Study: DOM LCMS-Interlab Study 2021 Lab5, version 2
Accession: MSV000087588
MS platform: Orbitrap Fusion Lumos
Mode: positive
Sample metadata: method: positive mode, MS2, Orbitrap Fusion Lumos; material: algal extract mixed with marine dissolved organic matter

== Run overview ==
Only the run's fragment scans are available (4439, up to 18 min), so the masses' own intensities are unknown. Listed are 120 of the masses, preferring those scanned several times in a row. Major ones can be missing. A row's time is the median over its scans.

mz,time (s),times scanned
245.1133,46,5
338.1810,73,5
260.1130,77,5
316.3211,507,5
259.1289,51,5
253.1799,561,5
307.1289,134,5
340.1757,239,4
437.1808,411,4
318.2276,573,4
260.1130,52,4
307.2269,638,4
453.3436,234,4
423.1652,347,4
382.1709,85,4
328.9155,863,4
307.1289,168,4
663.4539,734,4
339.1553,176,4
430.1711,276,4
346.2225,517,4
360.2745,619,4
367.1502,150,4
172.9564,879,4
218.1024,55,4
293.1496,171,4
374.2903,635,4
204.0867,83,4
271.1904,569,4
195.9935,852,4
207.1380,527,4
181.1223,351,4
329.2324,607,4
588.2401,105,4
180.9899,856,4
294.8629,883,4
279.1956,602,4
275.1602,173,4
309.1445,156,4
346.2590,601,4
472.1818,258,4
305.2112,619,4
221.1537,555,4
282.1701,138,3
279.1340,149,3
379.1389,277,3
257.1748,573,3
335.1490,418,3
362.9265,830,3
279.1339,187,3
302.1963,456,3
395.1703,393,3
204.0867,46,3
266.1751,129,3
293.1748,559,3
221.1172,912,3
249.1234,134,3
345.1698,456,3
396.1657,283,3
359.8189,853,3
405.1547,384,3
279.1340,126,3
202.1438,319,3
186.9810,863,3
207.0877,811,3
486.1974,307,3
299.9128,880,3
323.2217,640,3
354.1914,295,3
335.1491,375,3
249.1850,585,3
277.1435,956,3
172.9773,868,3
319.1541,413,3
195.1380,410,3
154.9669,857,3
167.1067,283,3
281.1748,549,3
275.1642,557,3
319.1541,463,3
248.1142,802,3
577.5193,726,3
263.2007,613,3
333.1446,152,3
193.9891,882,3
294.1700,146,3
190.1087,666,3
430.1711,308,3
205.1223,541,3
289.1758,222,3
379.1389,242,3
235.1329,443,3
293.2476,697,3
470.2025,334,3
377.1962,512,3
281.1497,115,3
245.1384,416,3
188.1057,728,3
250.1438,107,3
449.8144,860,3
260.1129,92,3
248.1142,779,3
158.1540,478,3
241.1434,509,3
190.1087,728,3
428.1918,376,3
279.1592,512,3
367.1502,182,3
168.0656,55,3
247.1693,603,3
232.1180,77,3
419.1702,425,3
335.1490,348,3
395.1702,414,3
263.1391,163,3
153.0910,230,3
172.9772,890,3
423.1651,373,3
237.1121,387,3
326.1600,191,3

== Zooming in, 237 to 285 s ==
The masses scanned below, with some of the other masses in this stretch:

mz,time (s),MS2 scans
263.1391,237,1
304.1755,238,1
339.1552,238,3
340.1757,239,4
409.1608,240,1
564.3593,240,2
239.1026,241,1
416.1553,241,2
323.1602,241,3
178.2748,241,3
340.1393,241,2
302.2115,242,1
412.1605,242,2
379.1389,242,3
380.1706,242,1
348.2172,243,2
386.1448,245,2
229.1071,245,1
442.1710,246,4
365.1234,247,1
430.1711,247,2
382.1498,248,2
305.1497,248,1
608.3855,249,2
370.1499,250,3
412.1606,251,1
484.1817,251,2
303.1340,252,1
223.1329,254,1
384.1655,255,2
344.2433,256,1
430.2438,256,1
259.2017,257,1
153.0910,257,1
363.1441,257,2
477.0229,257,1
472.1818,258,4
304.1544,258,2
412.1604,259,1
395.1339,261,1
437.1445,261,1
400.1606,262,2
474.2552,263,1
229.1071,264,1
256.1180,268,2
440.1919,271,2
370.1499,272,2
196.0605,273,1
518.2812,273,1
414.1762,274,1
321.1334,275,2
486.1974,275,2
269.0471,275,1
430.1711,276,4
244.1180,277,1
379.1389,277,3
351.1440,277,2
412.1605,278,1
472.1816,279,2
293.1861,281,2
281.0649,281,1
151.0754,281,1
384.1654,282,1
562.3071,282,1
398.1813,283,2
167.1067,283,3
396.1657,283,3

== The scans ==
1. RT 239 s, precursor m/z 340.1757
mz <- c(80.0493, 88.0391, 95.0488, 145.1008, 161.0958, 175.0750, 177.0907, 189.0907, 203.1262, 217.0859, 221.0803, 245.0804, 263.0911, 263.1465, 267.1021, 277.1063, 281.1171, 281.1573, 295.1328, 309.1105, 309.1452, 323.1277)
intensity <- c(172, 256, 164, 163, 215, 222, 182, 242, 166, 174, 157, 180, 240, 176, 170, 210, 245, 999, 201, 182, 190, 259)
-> Ion C17H26NO6+, likely [M+H]+ of C17H25NO6; structure open. Likely class: Carboxylic acids and derivatives. This scan alone may not settle the call.
Peak assignments: m/z 80.0493 C5H6N+; m/z 88.0391 C3H6NO2+; m/z 95.0488 C6H7O+; m/z 145.1008 C11H13+; m/z 161.0958 C11H13O+; m/z 175.0750 C11H11O2+; m/z 177.0907 C11H13O2+; m/z 189.0907 C12H13O2+; m/z 221.0803 C12H13O4+; m/z 245.0804 C14H13O4+; m/z 263.0911 C14H15O5+; m/z 277.1063 C15H17O5+

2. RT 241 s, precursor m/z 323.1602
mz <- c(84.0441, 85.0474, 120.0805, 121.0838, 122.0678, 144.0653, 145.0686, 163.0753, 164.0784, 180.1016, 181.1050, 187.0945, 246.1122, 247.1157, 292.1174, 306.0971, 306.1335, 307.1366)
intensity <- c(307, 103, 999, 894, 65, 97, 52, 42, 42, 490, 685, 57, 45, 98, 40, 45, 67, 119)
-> Ion C16H23N2O5+, likely [M+H]+ of C16H22N2O5; structure open. Some main peaks are unassigned, so the spectrum may be mixed.

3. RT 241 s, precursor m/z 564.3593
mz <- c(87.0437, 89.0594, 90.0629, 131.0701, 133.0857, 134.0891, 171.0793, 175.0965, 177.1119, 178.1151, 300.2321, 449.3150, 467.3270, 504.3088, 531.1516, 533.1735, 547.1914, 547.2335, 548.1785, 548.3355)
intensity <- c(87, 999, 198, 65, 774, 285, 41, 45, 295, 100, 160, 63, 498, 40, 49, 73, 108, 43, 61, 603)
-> [M+NH4]+ of C24H50O13, probably dodecaethylene glycol, OCCOCCOCCOCCOCCOCCOCCOCCOCCOCCOCCOCCO. Likely class: Organooxygen compounds.
Peak assignments: m/z 87.0437 C4H7O2+; m/z 89.0594 C4H9O2+; m/z 131.0701 C6H11O3+; m/z 133.0857 C6H13O3+; m/z 171.0793 C12H11O+; m/z 175.0965 C8H15O4+; m/z 177.1119 C8H17O4+; m/z 300.2321 C20H30NO+
Chance of each structure for C24H50O13 [M+NH4]+: 79% dodecaethylene glycol, OCCOCCOCCOCCOCCOCCOCCOCCOCCOCCOCCOCCO; 4% COC(COCCOCCOCCOCCOCCOCCOCCOCCOCCOCCO)OC; 4% OCCOCCOCCOCCOCCOCCCCOCCOCCOCCOCCOCCOO; 13% other

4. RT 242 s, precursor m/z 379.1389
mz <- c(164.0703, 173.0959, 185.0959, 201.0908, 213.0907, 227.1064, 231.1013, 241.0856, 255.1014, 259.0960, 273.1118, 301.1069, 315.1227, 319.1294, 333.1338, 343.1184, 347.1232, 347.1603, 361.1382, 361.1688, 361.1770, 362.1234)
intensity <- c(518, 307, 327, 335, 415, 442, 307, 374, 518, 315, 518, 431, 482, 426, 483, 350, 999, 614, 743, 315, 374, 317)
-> Ion C19H23O8+, likely [M+H]+ of C19H22O8; structure open.
Peak assignments: m/z 173.0959 C12H13O+; m/z 185.0959 C13H13O+; m/z 201.0908 C13H13O2+; m/z 213.0907 C14H13O2+; m/z 227.1064 C15H15O2+; m/z 231.1013 C14H15O3+; m/z 241.0856 C15H13O3+; m/z 255.1014 C16H15O3+; m/z 259.0960 C15H15O4+; m/z 273.1118 C16H17O4+; m/z 301.1069 C17H17O5+ (loss of C2H6O3); m/z 315.1227 C18H19O5+ (loss of CH2O2 + H2O)

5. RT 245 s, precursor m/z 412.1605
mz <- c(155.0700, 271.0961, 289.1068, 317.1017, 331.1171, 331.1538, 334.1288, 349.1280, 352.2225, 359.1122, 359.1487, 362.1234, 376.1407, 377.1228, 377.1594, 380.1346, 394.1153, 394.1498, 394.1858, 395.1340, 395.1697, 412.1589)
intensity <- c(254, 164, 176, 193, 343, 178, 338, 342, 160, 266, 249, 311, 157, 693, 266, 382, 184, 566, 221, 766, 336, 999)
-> Ion formula probably C19H26NO9+.
Peak assignments: m/z 155.0700 C8H11O3+; m/z 271.0961 C16H15O4+; m/z 289.1068 C16H17O5+; m/z 317.1017 C17H17O6+; m/z 331.1171 C18H19O6+; m/z 349.1280 C18H21O7+ (loss of CH5NO2); m/z 359.1122 C19H19O7+ (loss of 2 H2O + NH3); m/z 362.1234 C18H20NO7+; m/z 377.1228 C19H21O8+ (loss of H2O + NH3); m/z 394.1498 C19H24NO8+ (loss of H2O); m/z 412.1589 C19H26NO9+ (precursor)

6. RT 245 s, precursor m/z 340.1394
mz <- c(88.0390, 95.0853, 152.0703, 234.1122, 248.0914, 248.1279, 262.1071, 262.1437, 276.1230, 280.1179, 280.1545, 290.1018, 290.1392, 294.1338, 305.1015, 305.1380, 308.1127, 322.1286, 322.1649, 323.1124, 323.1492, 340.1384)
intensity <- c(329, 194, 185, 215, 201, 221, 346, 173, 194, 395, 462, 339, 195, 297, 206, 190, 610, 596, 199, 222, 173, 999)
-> Ion C16H22NO7+, likely [M+H]+ of C16H21NO7; structure open.
Peak assignments: m/z 88.0390 C3H6NO2+; m/z 95.0853 C7H11+; m/z 152.0703 C8H10NO2+; m/z 234.1122 C13H16NO3+; m/z 248.0914 C13H14NO4+ (loss of C3H8O3); m/z 248.1279 C14H18NO3+ (loss of C2H4O4); m/z 262.1071 C14H16NO4+ (loss of C2H6O3); m/z 262.1437 C15H20NO3+ (loss of CH2O4); m/z 276.1230 C15H18NO4+ (loss of CH2O2 + H2O); m/z 280.1179 C14H18NO5+ (loss of C2H4O2); m/z 290.1018 C15H16NO5+; m/z 294.1338 C15H20NO5+ (loss of CH2O2); m/z 305.1015 C16H17O6+ (loss of H2O + NH3); m/z 308.1127 C15H18NO6+ (loss of CH4O); m/z 322.1286 C16H20NO6+ (loss of H2O); m/z 323.1124 C16H19O7+ (loss of NH3); m/z 340.1384 C16H22NO7+ (precursor)

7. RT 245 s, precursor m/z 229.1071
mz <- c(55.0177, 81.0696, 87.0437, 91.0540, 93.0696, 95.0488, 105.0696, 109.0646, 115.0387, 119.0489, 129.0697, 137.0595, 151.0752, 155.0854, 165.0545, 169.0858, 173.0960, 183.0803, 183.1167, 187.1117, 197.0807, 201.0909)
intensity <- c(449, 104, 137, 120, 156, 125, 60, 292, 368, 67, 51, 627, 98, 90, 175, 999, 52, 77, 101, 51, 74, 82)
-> Ion C11H17O5+, likely [M+H]+ of C11H16O5; structure open.
Peak assignments: m/z 55.0177 C3H3O+; m/z 81.0696 C6H9+; m/z 87.0437 C4H7O2+; m/z 91.0540 C7H7+; m/z 93.0696 C7H9+; m/z 95.0488 C6H7O+; m/z 105.0696 C8H9+; m/z 109.0646 C7H9O+; m/z 115.0387 C5H7O3+; m/z 119.0489 C8H7O+; m/z 129.0697 C10H9+; m/z 137.0595 C8H9O2+ (loss of C3H8O3); m/z 151.0752 C9H11O2+ (loss of C2H6O3); m/z 165.0545 C9H9O3+; m/z 169.0858 C9H13O3+ (loss of C2H4O2); m/z 197.0807 C10H13O4+ (loss of CH4O)

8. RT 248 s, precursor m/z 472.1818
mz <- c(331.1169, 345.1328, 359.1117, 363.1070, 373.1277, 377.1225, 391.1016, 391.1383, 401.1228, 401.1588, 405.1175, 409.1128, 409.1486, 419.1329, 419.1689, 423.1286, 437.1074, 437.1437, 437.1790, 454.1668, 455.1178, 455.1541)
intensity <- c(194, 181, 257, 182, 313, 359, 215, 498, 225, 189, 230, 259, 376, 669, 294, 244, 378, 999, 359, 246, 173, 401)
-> Tentative formulas, best first: C21H30NO11+ 0.87. If C21H30NO11+: fragments: 455.1541 C21H27O11+, 437.1437 C21H25O10+, 423.1286 C20H23O10+, 419.1329 C21H23O9+, 409.1486 C20H25O9+, 409.1128 C19H21O10+, 405.1175 C20H21O9+, 401.1228 C21H21O8+, 391.1383 C20H23O8+, 391.1016 C19H19O9+, 377.1225 C19H21O8+, 373.1277 C20H21O7+, 363.1070 C18H19O8+, 359.1117 C19H19O7+, 345.1328 C19H21O6+, 331.1169 C18H19O6+. Losses from the precursor: NH3 to 455.1541, H2O + NH3 to 437.1437.

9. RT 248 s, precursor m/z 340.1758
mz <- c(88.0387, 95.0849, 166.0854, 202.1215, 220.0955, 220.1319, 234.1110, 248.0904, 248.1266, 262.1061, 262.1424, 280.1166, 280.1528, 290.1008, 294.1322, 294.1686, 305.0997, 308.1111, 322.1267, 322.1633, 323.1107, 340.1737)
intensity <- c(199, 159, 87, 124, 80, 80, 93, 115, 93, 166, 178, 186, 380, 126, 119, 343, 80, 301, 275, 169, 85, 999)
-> Ion C17H26NO6+, likely [M+H]+ of C17H25NO6; structure open. Likely class: Carboxylic acids and derivatives. This scan alone may not settle the call.
Peak assignments: m/z 88.0387 C3H6NO2+; m/z 95.0849 C7H11+; m/z 166.0854 C9H12NO2+; m/z 202.1215 C13H16NO+; m/z 220.0955 C12H14NO3+; m/z 220.1319 C13H18NO2+; m/z 234.1110 C13H16NO3+; m/z 248.1266 C14H18NO3+ (loss of C3H8O3); m/z 262.1061 C14H16NO4+; m/z 262.1424 C15H20NO3+ (loss of C2H6O3); m/z 280.1166 C14H18NO5+ (loss of C3H8O); m/z 280.1528 C15H22NO4+ (loss of C2H4O2); m/z 294.1322 C15H20NO5+ (loss of C2H6O); m/z 294.1686 C16H24NO4+ (loss of CH2O2); m/z 322.1633 C17H24NO5+ (loss of H2O); m/z 340.1737 C17H26NO6+ (precursor)

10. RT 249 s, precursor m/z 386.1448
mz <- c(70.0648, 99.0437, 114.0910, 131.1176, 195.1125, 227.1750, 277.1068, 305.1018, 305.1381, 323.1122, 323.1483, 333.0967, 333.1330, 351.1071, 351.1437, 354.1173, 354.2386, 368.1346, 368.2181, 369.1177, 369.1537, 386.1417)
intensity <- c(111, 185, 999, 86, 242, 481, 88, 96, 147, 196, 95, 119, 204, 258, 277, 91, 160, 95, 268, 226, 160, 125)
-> Ion formula probably C17H29BrN3O2+.
Peak assignments: m/z 70.0648 C4H8N+; m/z 99.0437 C5H7O2+; m/z 114.0910 C6H12NO+; m/z 131.1176 C6H15N2O+; m/z 195.1125 C10H15N2O2+; m/z 227.1750 C12H23N2O2+; m/z 354.1173 C16H25BrN3O+ (loss of CH4O); m/z 386.1417 C17H29BrN3O2+ (precursor)

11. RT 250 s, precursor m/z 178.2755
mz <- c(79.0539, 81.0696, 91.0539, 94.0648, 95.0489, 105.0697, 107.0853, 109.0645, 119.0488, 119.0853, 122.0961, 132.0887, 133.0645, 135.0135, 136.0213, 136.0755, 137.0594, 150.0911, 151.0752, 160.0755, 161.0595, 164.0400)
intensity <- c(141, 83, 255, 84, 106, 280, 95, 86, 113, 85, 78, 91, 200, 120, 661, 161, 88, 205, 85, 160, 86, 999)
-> Unknown.

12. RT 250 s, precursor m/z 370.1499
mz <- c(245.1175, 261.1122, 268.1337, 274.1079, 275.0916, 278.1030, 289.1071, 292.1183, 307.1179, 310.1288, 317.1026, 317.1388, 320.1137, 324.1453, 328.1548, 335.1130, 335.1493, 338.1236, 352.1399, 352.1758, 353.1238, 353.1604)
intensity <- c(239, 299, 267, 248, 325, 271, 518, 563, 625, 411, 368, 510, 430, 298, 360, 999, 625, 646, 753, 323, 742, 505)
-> The ion is C17H24NO8+.

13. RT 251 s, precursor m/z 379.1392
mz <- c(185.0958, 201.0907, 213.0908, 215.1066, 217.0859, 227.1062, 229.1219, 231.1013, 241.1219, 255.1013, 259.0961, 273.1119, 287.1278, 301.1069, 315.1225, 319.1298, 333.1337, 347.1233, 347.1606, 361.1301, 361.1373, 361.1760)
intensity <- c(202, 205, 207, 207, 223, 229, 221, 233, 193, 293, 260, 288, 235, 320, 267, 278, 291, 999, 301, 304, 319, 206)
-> Losses from the precursor: CH2O2 to 333.1337, CH2O2 + H2O to 315.1225, C6H10O5 to 217.0859.

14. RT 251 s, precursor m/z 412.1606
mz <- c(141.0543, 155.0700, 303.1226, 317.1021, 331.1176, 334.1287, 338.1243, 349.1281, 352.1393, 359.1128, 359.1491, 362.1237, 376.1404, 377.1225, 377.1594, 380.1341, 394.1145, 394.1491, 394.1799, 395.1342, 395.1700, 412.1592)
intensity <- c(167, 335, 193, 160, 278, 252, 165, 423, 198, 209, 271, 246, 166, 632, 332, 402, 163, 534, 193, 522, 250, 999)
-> Ion formula probably C19H26NO9+.
Peak assignments: m/z 141.0543 C7H9O3+; m/z 155.0700 C8H11O3+; m/z 303.1226 C17H19O5+; m/z 317.1021 C17H17O6+; m/z 331.1176 C18H19O6+; m/z 334.1287 C17H20NO6+ (loss of C2H6O3); m/z 349.1281 C18H21O7+ (loss of CH5NO2); m/z 352.1393 C17H22NO7+ (loss of C2H4O2); m/z 377.1225 C19H21O8+ (loss of H2O + NH3); m/z 380.1341 C18H22NO8+ (loss of CH4O); m/z 394.1491 C19H24NO8+ (loss of H2O); m/z 412.1592 C19H26NO9+ (precursor)

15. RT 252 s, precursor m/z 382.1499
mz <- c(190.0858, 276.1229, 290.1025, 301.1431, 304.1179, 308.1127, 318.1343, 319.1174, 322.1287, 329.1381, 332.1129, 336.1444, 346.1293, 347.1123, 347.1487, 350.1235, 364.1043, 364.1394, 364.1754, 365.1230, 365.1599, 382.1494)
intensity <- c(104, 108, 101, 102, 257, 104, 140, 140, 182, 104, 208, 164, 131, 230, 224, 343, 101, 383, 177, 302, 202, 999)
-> The ion is C18H24NO8+.
Peak assignments: m/z 190.0858 C11H12NO2+; m/z 276.1229 C15H18NO4+; m/z 290.1025 C15H16NO5+ (loss of C3H8O3); m/z 304.1179 C16H18NO5+ (loss of C2H6O3); m/z 308.1127 C15H18NO6+ (loss of C3H6O2); m/z 319.1174 C17H19O6+ (loss of CH5NO2); m/z 322.1287 C16H20NO6+ (loss of C2H4O2); m/z 332.1129 C17H18NO6+; m/z 347.1123 C18H19O7+ (loss of H2O + NH3); m/z 350.1235 C17H20NO7+ (loss of CH4O); m/z 365.1230 C18H21O8+ (loss of NH3); m/z 382.1494 C18H24NO8+ (precursor)

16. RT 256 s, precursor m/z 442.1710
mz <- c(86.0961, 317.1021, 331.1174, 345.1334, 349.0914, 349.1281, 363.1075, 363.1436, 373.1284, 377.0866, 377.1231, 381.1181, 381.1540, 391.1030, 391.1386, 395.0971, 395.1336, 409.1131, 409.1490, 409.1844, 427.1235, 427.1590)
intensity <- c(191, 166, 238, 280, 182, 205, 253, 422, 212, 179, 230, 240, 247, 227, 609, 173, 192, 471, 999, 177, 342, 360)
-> Ion formula probably C20H28NO10+.
Peak assignments: m/z 317.1021 C17H17O6+; m/z 331.1174 C18H19O6+; m/z 345.1334 C19H21O6+; m/z 349.0914 C17H17O8+; m/z 349.1281 C18H21O7+ (loss of C2H7NO3); m/z 363.1075 C18H19O8+; m/z 363.1436 C19H23O7+ (loss of CH5NO3); m/z 377.1231 C19H21O8+; m/z 381.1181 C18H21O9+ (loss of C2H7NO); m/z 381.1540 C19H25O8+ (loss of CH3NO2); m/z 395.1336 C19H23O9+ (loss of CH5NO)

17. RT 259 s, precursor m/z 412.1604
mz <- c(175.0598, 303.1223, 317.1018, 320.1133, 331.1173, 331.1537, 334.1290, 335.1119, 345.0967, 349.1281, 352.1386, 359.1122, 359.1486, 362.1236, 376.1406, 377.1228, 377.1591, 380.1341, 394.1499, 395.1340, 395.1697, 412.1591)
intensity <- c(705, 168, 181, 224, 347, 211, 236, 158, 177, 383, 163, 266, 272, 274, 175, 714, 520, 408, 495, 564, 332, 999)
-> Ion formula probably C19H26NO9+.
Peak assignments: m/z 175.0598 C7H11O5+; m/z 303.1223 C17H19O5+; m/z 317.1018 C17H17O6+; m/z 331.1173 C18H19O6+; m/z 335.1119 C17H19O7+ (loss of C2H7NO2); m/z 345.0967 C18H17O7+; m/z 349.1281 C18H21O7+ (loss of CH5NO2); m/z 352.1386 C17H22NO7+ (loss of C2H4O2); m/z 359.1122 C19H19O7+ (loss of 2 H2O + NH3); m/z 362.1236 C18H20NO7+; m/z 377.1228 C19H21O8+ (loss of H2O + NH3); m/z 380.1341 C18H22NO8+ (loss of CH4O); m/z 412.1591 C19H26NO9+ (precursor)

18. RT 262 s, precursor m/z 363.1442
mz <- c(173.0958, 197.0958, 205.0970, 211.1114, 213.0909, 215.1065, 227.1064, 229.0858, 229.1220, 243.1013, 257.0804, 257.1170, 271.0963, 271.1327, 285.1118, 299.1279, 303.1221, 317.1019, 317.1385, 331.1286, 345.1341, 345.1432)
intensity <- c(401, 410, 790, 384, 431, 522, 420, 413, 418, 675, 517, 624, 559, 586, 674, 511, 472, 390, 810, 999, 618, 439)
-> Ion C19H23O7+, likely [M+H]+ of C19H22O7; structure open.
Peak assignments: m/z 173.0958 C12H13O+; m/z 197.0958 C14H13O+; m/z 211.1114 C15H15O+; m/z 213.0909 C14H13O2+; m/z 215.1065 C14H15O2+; m/z 227.1064 C15H15O2+; m/z 229.0858 C14H13O3+; m/z 229.1220 C15H17O2+; m/z 243.1013 C15H15O3+; m/z 257.0804 C15H13O4+; m/z 257.1170 C16H17O3+; m/z 271.0963 C16H15O4+ (loss of C3H8O3); m/z 271.1327 C17H19O3+ (loss of C2H4O4); m/z 285.1118 C17H17O4+ (loss of C2H6O3); m/z 299.1279 C18H19O4+ (loss of CH2O2 + H2O); m/z 303.1221 C17H19O5+ (loss of C2H4O2); m/z 317.1019 C17H17O6+ (loss of C2H6O); m/z 317.1385 C18H21O5+ (loss of CH2O2)
Chance of each structure for C19H22O7 [M+H]+: 14% Nagilactone C, CC(C)c1oc(=O)cc2c1C(O)C1OC(=O)C3(C)C(O)C4OC4C2(C)C13; 86% other

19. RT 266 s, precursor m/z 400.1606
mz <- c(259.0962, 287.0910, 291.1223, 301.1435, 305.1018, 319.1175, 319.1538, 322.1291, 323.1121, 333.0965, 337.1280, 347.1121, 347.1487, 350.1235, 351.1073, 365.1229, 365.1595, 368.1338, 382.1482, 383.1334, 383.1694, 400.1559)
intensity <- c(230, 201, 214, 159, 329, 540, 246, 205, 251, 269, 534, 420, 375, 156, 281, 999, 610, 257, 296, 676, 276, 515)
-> Losses from the precursor: NH3 to 383.1334, H2O to 382.1482, CH4O to 368.1338, H2O + NH3 to 365.1229.

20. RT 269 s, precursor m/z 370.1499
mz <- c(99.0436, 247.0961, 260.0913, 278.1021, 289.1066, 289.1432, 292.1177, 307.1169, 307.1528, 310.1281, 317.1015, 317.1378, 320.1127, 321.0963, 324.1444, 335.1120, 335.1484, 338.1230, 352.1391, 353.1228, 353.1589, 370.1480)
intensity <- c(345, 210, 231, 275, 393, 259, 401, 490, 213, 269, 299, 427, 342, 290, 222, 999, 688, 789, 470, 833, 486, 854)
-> The ion is C17H24NO8+. This scan alone may not settle the call.
Peak assignments: m/z 99.0436 C5H7O2+; m/z 247.0961 C14H15O4+; m/z 260.0913 C14H14NO4+; m/z 278.1021 C14H16NO5+ (loss of C3H8O3); m/z 289.1066 C16H17O5+; m/z 292.1177 C15H18NO5+ (loss of C2H6O3); m/z 307.1169 C16H19O6+ (loss of CH5NO2); m/z 310.1281 C15H20NO6+ (loss of C2H4O2); m/z 317.1015 C17H17O6+ (loss of 2 H2O + NH3); m/z 320.1127 C16H18NO6+; m/z 321.0963 C16H17O7+; m/z 335.1120 C17H19O7+ (loss of H2O + NH3); m/z 338.1230 C16H20NO7+ (loss of CH4O); m/z 352.1391 C17H22NO7+ (loss of H2O); m/z 353.1228 C17H21O8+ (loss of NH3); m/z 370.1480 C17H24NO8+ (precursor)

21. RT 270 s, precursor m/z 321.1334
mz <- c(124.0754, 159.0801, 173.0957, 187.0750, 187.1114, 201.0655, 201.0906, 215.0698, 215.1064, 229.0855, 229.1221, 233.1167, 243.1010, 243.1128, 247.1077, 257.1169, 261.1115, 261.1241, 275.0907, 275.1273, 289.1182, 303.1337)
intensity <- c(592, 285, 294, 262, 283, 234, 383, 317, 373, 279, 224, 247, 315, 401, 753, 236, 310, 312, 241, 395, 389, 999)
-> Ion C17H21O6+, likely [M+H]+ of C17H20O6; structure open.
Peak assignments: m/z 159.0801 C11H11O+; m/z 173.0957 C12H13O+; m/z 187.0750 C12H11O2+; m/z 187.1114 C13H15O+; m/z 201.0906 C13H13O2+; m/z 215.0698 C13H11O3+; m/z 215.1064 C14H15O2+; m/z 229.0855 C14H13O3+ (loss of C3H8O3); m/z 229.1221 C15H17O2+ (loss of C2H4O4); m/z 233.1167 C14H17O3+ (loss of C3H4O3); m/z 243.1010 C15H15O3+ (loss of C2H6O3); m/z 257.1169 C16H17O3+ (loss of CH2O2 + H2O); m/z 261.1115 C15H17O4+ (loss of C2H4O2); m/z 275.0907 C15H15O5+ (loss of C2H6O); m/z 275.1273 C16H19O4+ (loss of CH2O2)

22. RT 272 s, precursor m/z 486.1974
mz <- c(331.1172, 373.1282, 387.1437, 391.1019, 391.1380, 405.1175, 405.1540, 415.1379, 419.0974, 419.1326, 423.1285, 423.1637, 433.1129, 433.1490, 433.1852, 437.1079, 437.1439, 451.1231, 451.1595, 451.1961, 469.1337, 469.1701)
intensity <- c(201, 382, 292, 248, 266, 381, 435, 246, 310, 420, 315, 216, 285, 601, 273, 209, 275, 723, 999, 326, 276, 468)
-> Losses from the precursor: NH3 to 469.1701, H2O + NH3 to 451.1595.

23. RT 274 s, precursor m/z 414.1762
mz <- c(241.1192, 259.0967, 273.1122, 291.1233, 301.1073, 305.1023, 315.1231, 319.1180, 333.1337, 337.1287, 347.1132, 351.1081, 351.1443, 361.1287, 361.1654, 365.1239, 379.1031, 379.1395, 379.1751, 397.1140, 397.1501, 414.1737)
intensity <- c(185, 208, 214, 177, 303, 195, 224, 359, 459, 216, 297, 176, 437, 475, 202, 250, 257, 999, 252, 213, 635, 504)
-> Ion C19H28NO9+, likely [M+NH4]+ of C19H24O9; structure open.

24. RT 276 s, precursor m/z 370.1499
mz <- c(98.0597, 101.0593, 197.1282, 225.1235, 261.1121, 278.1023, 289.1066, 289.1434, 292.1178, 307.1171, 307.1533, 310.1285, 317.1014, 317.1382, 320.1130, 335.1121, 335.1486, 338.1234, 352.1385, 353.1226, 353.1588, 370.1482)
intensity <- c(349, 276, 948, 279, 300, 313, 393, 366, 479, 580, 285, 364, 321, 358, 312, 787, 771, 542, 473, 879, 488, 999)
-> The ion is C17H24NO8+.
Peak assignments: m/z 101.0593 C5H9O2+; m/z 261.1121 C15H17O4+; m/z 278.1023 C14H16NO5+ (loss of C3H8O3); m/z 289.1066 C16H17O5+; m/z 292.1178 C15H18NO5+ (loss of C2H6O3); m/z 307.1171 C16H19O6+ (loss of CH5NO2); m/z 310.1285 C15H20NO6+ (loss of C2H4O2); m/z 317.1014 C17H17O6+ (loss of 2 H2O + NH3); m/z 320.1130 C16H18NO6+; m/z 335.1121 C17H19O7+ (loss of H2O + NH3); m/z 338.1234 C16H20NO7+ (loss of CH4O); m/z 352.1385 C17H22NO7+ (loss of H2O); m/z 353.1226 C17H21O8+ (loss of NH3); m/z 370.1482 C17H24NO8+ (precursor)

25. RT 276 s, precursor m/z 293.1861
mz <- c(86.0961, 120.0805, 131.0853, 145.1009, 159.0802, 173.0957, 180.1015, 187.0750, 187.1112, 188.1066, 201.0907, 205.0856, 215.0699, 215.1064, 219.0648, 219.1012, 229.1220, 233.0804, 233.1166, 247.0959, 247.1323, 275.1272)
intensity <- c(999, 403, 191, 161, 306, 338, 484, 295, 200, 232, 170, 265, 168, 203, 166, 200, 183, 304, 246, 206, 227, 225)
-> Tentatively COC(=O)C(Cc1ccccc1)NC(=O)C(N)CC(C)C or a related isomer (C16H24N2O3, [M+H]+). Likely class: Carboxylic acids and derivatives.
Peak assignments: m/z 86.0961 C5H12N+; m/z 120.0805 C8H10N+; m/z 131.0853 C10H11+; m/z 145.1009 C11H13+; m/z 159.0802 C11H11O+; m/z 173.0957 C12H13O+; m/z 180.1015 C10H14NO2+; m/z 187.1112 C13H15O+; m/z 188.1066 C12H14NO+; m/z 201.0907 C13H13O2+; m/z 205.0856 C12H13O3+ (loss of C4H12N2); m/z 215.1064 C14H15O2+; m/z 219.1012 C13H15O3+ (loss of C3H10N2); m/z 229.1220 C15H17O2+; m/z 233.1166 C14H17O3+ (loss of C2H8N2); m/z 247.1323 C15H19O3+ (loss of CH6N2)
Chance of each structure for C16H24N2O3 [M+H]+: 39% COC(=O)C(Cc1ccccc1)NC(=O)C(N)CC(C)C; 61% other

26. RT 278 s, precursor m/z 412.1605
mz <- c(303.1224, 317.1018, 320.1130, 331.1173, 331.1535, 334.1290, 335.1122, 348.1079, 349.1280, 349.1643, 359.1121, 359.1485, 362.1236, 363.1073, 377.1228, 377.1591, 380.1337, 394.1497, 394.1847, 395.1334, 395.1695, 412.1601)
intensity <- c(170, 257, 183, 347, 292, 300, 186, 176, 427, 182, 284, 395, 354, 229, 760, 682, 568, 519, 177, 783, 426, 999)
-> Ion formula probably C19H26NO9+.
Peak assignments: m/z 303.1224 C17H19O5+; m/z 317.1018 C17H17O6+; m/z 320.1130 C16H18NO6+ (loss of C3H8O3); m/z 331.1173 C18H19O6+; m/z 335.1122 C17H19O7+ (loss of C2H7NO2); m/z 348.1079 C17H18NO7+; m/z 349.1280 C18H21O7+ (loss of CH5NO2); m/z 359.1121 C19H19O7+ (loss of 2 H2O + NH3); m/z 362.1236 C18H20NO7+; m/z 363.1073 C18H19O8+; m/z 377.1228 C19H21O8+ (loss of H2O + NH3); m/z 380.1337 C18H22NO8+ (loss of CH4O); m/z 394.1497 C19H24NO8+ (loss of H2O); m/z 395.1334 C19H23O9+ (loss of NH3); m/z 412.1601 C19H26NO9+ (precursor)

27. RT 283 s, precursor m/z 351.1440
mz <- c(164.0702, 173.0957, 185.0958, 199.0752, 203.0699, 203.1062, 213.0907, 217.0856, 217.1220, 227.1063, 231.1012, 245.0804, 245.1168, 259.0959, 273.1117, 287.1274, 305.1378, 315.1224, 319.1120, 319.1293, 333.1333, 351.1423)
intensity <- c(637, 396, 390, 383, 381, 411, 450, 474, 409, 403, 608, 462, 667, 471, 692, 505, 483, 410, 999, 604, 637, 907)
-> Ion C18H23O7+, likely [M+H]+ of C18H22O7; structure open.
Peak assignments: m/z 173.0957 C12H13O+; m/z 185.0958 C13H13O+; m/z 199.0752 C13H11O2+; m/z 203.0699 C12H11O3+; m/z 203.1062 C13H15O2+; m/z 213.0907 C14H13O2+; m/z 217.0856 C13H13O3+; m/z 217.1220 C14H17O2+; m/z 227.1063 C15H15O2+; m/z 231.1012 C14H15O3+; m/z 245.0804 C14H13O4+; m/z 245.1168 C15H17O3+; m/z 259.0959 C15H15O4+ (loss of C3H8O3); m/z 273.1117 C16H17O4+ (loss of C2H6O3); m/z 287.1274 C17H19O4+ (loss of CH2O2 + H2O); m/z 305.1378 C17H21O5+ (loss of CH2O2); m/z 315.1224 C18H19O5+ (loss of 2 H2O); m/z 333.1333 C18H21O6+ (loss of H2O); m/z 351.1423 C18H23O7+ (precursor)

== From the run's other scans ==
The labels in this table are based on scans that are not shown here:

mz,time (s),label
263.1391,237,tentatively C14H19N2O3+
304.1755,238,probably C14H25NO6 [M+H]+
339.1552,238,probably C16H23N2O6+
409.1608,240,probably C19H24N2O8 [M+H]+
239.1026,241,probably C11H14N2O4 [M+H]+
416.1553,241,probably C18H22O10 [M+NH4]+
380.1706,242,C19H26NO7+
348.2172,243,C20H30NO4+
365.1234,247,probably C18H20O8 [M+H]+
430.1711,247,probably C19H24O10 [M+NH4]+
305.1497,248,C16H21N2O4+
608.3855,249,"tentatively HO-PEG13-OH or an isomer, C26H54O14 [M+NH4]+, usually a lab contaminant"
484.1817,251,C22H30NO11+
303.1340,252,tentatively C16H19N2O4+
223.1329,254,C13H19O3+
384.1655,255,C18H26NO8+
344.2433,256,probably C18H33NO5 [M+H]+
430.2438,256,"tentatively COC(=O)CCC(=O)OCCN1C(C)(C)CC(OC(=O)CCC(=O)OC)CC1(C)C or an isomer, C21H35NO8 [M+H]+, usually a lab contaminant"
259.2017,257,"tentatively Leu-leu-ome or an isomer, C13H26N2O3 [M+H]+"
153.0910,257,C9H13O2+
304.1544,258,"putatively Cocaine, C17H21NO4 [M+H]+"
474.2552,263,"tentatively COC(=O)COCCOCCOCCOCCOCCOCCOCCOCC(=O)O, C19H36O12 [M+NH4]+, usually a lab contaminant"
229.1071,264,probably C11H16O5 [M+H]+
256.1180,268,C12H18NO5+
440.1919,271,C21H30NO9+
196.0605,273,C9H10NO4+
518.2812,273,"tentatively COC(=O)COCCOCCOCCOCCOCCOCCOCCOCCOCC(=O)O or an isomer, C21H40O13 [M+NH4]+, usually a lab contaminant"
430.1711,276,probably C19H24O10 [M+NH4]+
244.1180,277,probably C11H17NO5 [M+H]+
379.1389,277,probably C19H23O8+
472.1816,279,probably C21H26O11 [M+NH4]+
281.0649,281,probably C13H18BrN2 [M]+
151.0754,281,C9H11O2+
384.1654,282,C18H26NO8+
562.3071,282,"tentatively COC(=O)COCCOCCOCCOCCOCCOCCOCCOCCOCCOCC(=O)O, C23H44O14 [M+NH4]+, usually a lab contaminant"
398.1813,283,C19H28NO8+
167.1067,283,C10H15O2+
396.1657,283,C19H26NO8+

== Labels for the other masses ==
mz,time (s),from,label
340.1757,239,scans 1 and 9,probably C17H25NO6 [M+H]+
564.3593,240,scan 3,"likely dodecaethylene glycol, C24H50O13 [M+NH4]+, usually a lab contaminant"
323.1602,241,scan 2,probably C16H22N2O5 [M+H]+ (the spectrum may be mixed)
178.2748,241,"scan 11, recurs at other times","unknown (perhaps background, or a peak's tail)"
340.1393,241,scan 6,probably C16H21NO7 [M+H]+
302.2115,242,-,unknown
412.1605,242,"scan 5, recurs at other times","tentatively C19H26NO9+ (perhaps background, or a peak's tail)"
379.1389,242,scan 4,probably C19H22O8 [M+H]+
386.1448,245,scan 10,tentatively C17H29BrN3O2+
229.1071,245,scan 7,probably C11H16O5 [M+H]+
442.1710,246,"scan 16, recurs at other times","tentatively C20H28NO10+ (perhaps background, or a peak's tail)"
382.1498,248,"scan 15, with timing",probably [M+NH4]+ of the molecule that gives 365.1234 (C18H20O8)
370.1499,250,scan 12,probably C17H24NO8+
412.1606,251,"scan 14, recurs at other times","tentatively C19H26NO9+ (perhaps background, or a peak's tail)"
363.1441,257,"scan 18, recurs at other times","probably C19H22O7 [M+H]+ (perhaps background, or a peak's tail)"
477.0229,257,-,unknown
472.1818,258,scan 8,unknown
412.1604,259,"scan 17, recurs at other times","tentatively C19H26NO9+ (perhaps background, or a peak's tail)"
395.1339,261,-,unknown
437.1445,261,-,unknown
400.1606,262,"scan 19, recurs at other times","unknown (perhaps background, or a peak's tail)"
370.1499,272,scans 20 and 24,probably C17H24NO8+
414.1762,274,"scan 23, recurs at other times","probably C19H24O9 [M+NH4]+ (perhaps background, or a peak's tail)"
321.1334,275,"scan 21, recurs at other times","probably C17H20O6 [M+H]+ (perhaps background, or a peak's tail)"
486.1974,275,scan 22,unknown
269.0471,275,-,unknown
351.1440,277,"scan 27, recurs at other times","probably C18H22O7 [M+H]+ (perhaps background, or a peak's tail)"
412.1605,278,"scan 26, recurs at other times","tentatively C19H26NO9+ (perhaps background, or a peak's tail)"
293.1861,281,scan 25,"tentatively COC(=O)C(Cc1ccccc1)NC(=O)C(N)CC(C)C or an isomer, C16H24N2O3 [M+H]+"

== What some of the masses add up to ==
- At 247 s, 2 masses probably come from one molecule, C18H20O8: 365.1234 [M+H]+ and 382.1498 [M+NH4]+.